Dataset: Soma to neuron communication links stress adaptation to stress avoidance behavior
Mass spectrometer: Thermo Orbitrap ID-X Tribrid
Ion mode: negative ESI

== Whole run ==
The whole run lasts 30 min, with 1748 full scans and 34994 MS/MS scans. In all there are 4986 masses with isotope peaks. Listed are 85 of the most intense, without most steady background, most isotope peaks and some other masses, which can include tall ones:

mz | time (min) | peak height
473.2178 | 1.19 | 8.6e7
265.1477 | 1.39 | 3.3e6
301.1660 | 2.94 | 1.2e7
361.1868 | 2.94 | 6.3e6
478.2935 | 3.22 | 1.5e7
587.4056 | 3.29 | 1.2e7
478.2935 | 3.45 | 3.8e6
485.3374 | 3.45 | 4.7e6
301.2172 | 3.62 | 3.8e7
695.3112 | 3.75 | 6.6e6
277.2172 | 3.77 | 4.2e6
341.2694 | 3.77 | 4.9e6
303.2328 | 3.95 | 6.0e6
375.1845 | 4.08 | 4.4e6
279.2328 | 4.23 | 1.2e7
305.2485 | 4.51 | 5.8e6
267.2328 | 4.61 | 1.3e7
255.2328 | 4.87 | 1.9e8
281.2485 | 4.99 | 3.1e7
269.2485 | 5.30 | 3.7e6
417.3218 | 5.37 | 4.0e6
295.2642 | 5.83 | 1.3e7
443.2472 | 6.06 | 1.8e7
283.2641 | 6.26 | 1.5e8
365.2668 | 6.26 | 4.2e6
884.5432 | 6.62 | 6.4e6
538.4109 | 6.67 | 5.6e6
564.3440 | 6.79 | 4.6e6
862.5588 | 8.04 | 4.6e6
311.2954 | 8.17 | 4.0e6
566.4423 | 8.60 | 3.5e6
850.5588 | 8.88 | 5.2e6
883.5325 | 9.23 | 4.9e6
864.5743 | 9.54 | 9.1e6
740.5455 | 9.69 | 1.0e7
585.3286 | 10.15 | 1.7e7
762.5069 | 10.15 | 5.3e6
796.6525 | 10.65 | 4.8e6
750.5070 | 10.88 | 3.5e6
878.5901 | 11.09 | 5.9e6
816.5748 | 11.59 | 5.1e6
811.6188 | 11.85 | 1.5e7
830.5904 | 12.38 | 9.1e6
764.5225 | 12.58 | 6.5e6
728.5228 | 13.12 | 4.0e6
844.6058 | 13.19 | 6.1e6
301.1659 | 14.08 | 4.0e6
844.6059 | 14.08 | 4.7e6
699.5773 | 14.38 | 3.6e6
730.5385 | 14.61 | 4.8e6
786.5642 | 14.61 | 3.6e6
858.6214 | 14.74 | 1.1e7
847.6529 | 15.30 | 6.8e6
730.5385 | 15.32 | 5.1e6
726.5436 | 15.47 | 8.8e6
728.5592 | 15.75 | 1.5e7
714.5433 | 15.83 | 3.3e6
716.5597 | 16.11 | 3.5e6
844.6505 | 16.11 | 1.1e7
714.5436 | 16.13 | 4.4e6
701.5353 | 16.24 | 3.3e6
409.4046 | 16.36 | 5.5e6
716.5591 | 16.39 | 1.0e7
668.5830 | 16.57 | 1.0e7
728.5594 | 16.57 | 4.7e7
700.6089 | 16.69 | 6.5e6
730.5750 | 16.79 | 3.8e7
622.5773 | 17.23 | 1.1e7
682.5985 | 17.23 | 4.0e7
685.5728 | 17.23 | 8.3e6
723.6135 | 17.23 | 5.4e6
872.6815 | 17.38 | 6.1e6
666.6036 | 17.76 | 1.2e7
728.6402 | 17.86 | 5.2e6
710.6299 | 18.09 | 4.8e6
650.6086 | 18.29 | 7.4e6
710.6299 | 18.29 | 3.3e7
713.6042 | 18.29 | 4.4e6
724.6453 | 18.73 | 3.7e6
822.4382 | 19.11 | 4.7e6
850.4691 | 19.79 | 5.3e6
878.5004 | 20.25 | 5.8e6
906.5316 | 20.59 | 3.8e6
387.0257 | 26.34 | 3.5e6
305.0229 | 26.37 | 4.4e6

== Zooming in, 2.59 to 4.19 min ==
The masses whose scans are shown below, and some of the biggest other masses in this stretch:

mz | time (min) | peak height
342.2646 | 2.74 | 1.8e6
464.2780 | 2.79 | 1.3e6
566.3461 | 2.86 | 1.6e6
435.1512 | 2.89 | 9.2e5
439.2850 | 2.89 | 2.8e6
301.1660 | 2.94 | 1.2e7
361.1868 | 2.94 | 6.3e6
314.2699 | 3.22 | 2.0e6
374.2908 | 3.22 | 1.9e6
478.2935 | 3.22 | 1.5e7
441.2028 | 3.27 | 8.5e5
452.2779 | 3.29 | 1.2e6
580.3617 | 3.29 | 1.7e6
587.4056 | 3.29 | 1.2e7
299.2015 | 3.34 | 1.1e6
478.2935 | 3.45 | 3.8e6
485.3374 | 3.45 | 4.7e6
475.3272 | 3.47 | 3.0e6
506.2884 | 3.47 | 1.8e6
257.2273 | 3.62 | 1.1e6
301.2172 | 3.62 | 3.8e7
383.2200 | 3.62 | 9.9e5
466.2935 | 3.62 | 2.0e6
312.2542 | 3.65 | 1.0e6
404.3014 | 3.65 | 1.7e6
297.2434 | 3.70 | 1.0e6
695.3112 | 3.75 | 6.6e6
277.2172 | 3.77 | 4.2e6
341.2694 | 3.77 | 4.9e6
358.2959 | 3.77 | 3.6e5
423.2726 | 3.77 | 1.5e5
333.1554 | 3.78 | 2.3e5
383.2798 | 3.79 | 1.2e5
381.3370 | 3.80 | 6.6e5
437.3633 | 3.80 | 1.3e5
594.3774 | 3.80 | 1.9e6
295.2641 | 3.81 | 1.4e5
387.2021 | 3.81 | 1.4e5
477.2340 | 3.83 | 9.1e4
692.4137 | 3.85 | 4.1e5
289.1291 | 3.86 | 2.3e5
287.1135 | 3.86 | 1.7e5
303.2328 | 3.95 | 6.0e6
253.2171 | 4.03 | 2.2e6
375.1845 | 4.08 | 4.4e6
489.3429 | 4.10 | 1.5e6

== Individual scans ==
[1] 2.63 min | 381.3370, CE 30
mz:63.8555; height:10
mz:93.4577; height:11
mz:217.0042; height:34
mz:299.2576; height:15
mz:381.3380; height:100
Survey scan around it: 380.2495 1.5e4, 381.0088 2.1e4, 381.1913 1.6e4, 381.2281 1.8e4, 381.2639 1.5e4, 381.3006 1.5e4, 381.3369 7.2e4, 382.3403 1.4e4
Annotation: Ion formula probably C24H45O3-. This scan alone may not settle the call. The spectrum may be mixed.

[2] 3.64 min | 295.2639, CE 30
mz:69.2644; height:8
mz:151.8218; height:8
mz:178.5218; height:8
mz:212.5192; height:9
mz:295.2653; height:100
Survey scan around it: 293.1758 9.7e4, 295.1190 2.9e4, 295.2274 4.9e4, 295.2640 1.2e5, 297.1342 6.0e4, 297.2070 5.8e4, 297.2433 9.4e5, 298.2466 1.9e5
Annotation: Ion formula probably C19H35O2-. This scan alone may not settle the call.

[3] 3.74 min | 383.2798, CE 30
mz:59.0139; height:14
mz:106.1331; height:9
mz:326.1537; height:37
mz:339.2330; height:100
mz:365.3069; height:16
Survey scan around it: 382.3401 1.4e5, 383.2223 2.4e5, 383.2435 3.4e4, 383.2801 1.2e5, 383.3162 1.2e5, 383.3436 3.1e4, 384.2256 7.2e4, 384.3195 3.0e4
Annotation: Ion formula probably C22H39O5-. This scan alone may not settle the call. The spectrum may be mixed.

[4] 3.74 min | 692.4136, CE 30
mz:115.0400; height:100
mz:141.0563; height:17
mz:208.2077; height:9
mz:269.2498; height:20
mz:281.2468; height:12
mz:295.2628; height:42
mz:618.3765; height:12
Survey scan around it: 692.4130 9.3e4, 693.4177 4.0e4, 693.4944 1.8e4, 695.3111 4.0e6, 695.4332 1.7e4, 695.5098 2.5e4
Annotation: A weak lead: PC 24:2;O, C32H60NO9P, [M+CH3COO]-. (p = 0.53).
Peaks:
m/z 618.3765 C31H57NO9P-
m/z 208.2077 C14H26N-
m/z 141.0563 C7H9O3-
m/z 115.0400 C5H7O3-

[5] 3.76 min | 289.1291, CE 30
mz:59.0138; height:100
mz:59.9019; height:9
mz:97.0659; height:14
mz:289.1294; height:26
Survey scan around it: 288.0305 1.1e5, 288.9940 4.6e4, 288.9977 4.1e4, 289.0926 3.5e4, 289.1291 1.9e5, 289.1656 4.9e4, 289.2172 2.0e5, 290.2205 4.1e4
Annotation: Ion formula probably C13H21O7-. (p = 0.90) The spectrum may be mixed.
Peaks:
m/z 289.1294 C13H21O7- (precursor)
m/z 97.0659 C6H9O-
m/z 59.0138 C2H3O2-

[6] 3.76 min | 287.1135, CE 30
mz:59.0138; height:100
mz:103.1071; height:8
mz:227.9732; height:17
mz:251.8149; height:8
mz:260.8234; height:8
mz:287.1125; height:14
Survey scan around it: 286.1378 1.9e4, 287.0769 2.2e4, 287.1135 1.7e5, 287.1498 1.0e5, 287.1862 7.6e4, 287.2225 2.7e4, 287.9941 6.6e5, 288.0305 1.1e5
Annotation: Ion formula C13H19O7-; adduct and structure open. This scan alone may not settle the call. (p = 0.92) The spectrum may be mixed.
Peaks:
m/z 287.1125 C13H19O7- (precursor)
m/z 59.0138 C2H3O2-

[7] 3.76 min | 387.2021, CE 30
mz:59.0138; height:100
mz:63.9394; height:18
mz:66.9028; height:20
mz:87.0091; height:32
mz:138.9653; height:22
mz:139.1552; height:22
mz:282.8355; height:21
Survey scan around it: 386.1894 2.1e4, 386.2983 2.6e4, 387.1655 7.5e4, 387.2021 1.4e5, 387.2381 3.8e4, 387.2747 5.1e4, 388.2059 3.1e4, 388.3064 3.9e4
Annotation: Ion formula probably C19H31O8-. (p = 0.75) The spectrum may be mixed.
Peaks:
m/z 87.0091 C3H3O3-
m/z 59.0138 C2H3O2-

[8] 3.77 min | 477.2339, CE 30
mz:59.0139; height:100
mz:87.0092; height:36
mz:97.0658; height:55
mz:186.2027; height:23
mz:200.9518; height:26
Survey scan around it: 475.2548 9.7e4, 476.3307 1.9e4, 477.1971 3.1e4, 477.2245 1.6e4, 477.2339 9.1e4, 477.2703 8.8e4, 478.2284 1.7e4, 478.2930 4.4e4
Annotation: Ion formula C22H37O11-; adduct and structure open. This scan alone may not settle the call. (p = 0.94) The spectrum may be mixed.
Peaks:
m/z 97.0658 C6H9O-
m/z 87.0092 C3H3O3-
m/z 59.0139 C2H3O2-

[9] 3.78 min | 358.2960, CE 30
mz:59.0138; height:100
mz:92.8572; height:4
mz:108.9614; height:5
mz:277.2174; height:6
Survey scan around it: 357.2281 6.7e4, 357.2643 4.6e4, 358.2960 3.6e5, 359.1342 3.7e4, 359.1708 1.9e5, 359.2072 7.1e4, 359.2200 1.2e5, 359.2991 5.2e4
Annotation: Ion formula C20H40NO4-; adduct and structure open. (p = 0.98).
Peaks:
m/z 277.2174 C18H29O2-
m/z 59.0138 C2H3O2-

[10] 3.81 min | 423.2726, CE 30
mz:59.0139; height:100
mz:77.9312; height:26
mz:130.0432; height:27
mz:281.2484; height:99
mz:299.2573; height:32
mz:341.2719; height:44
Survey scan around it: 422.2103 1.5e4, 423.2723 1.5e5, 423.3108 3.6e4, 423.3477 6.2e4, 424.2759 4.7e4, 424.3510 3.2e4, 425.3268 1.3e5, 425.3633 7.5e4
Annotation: Ion formula C22H40NaO6-; adduct and structure open. Another ion of the same compound would help confirm this. (p = 0.96).
Peaks:
m/z 281.2484 C18H33O2-
m/z 130.0432 C9H6O-•
m/z 59.0139 C2H3O2-

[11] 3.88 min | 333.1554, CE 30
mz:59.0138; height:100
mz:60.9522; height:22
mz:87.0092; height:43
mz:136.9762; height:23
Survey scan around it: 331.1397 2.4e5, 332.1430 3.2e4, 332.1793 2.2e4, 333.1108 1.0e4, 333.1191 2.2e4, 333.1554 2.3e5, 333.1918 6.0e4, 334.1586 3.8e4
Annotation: Ion formula C15H25O8-; adduct and structure open. This scan alone may not settle the call. (p = 0.91).
Peaks:
m/z 87.0092 C3H3O3-
m/z 59.0138 C2H3O2-

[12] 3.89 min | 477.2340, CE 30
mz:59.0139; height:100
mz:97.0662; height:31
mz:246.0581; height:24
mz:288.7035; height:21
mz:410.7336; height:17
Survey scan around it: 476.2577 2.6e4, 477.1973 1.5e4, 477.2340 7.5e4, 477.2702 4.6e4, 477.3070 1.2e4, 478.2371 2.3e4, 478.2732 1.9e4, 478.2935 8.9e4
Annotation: Ion formula probably C22H37O11-. This scan alone may not settle the call. (p = 0.89).
Peaks:
m/z 97.0662 C6H9O-
m/z 59.0139 C2H3O2-

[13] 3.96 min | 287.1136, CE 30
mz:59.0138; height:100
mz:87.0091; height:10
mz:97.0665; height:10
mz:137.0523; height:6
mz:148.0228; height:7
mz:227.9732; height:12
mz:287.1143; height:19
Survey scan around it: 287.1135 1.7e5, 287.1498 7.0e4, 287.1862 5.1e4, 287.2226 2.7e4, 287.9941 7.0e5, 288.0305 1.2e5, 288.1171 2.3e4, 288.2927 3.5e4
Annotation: Ion formula probably C13H19O7-. (p = 0.56).
Peaks:
m/z 287.1143 C13H19O7- (precursor)
m/z 97.0665 C6H9O-
m/z 87.0091 C3H3O3-
m/z 59.0138 C2H3O2-

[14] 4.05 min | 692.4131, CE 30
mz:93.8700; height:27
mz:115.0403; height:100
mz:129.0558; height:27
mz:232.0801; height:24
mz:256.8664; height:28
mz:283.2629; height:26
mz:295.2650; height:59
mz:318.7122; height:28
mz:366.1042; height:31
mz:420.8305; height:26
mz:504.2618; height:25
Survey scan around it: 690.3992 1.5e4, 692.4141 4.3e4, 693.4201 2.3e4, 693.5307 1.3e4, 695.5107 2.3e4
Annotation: No confident match or formula.

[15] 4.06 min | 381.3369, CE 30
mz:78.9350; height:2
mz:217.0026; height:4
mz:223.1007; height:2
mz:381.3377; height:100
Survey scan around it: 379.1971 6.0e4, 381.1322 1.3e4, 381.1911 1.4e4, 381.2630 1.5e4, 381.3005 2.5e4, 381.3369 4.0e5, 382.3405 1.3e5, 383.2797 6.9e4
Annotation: Ion formula C24H45O3-; adduct and structure open. This scan alone may not settle the call.

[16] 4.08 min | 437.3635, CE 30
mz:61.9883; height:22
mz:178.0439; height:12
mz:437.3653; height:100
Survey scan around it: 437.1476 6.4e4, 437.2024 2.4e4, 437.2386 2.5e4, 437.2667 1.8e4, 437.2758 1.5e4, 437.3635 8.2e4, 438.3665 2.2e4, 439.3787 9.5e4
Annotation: Ion formula probably C27H49O4-. Another ion of the same compound would help confirm this. The spectrum may be mixed.

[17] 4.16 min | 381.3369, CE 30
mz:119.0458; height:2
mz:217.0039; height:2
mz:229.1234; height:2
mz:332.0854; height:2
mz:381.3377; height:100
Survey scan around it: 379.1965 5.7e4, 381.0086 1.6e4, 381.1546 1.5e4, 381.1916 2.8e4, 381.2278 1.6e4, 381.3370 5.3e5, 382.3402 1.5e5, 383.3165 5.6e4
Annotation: Ion formula C24H45O3-; adduct and structure open. This scan alone may not settle the call.

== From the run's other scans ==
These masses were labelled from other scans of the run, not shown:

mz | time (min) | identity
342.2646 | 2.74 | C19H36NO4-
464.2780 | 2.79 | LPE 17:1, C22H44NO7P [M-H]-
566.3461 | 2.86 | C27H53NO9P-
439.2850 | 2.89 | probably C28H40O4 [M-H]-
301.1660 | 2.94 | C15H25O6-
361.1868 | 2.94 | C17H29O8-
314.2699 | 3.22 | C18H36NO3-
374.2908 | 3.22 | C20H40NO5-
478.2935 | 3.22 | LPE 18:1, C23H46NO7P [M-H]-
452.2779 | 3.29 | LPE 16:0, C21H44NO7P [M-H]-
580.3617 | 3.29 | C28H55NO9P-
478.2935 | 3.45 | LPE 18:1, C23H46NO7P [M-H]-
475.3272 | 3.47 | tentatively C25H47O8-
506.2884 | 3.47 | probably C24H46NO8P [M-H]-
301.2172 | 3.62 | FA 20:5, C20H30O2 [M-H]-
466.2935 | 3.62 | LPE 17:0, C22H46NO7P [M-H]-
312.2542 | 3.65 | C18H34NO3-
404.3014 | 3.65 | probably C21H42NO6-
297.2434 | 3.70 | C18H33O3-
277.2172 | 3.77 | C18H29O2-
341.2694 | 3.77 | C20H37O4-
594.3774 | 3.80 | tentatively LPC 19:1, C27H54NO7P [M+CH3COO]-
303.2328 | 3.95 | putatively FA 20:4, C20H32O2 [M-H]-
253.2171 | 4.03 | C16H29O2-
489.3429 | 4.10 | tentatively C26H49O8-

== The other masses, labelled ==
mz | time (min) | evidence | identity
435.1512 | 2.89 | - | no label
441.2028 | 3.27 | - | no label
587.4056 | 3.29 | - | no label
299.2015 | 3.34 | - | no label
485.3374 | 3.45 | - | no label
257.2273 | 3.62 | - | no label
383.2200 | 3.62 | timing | probably [M-H+CH3COONa]- of the molecule that gives 301.2172 (FA 20:5)
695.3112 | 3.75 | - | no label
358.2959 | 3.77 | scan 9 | C20H40NO4-
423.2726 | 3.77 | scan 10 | probably C22H40NaO6-
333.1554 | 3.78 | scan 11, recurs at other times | probably C15H25O8- (perhaps background, or a peak's tail)
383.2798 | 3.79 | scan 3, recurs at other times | tentatively C22H39O5- (the spectrum may be mixed) (perhaps background, or a peak's tail)
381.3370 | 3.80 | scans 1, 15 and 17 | tentatively C24H45O3- (the spectrum may be mixed)
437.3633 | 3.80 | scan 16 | tentatively C27H49O4- (the spectrum may be mixed)
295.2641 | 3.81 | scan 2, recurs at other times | tentatively C19H35O2- (perhaps background, or a peak's tail)
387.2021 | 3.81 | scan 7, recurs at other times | tentatively C19H31O8- (the spectrum may be mixed) (perhaps background, or a peak's tail)
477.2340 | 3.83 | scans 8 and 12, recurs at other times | probably C22H37O11- (the spectrum may be mixed) (perhaps background, or a peak's tail)
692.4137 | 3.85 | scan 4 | tentatively PC 24:2;O, C32H60NO9P [M+CH3COO]-
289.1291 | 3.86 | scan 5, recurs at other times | tentatively C13H21O7- (the spectrum may be mixed) (perhaps background, or a peak's tail)
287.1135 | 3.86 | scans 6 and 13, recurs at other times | probably C13H19O7- (the spectrum may be mixed) (perhaps background, or a peak's tail)
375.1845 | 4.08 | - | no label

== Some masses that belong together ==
- At 3.62 min, 2 masses probably come from one molecule, FA 20:5 (C20H30O2): 301.2172 [M-H]- and 383.2200 [M-H+CH3COONa]-.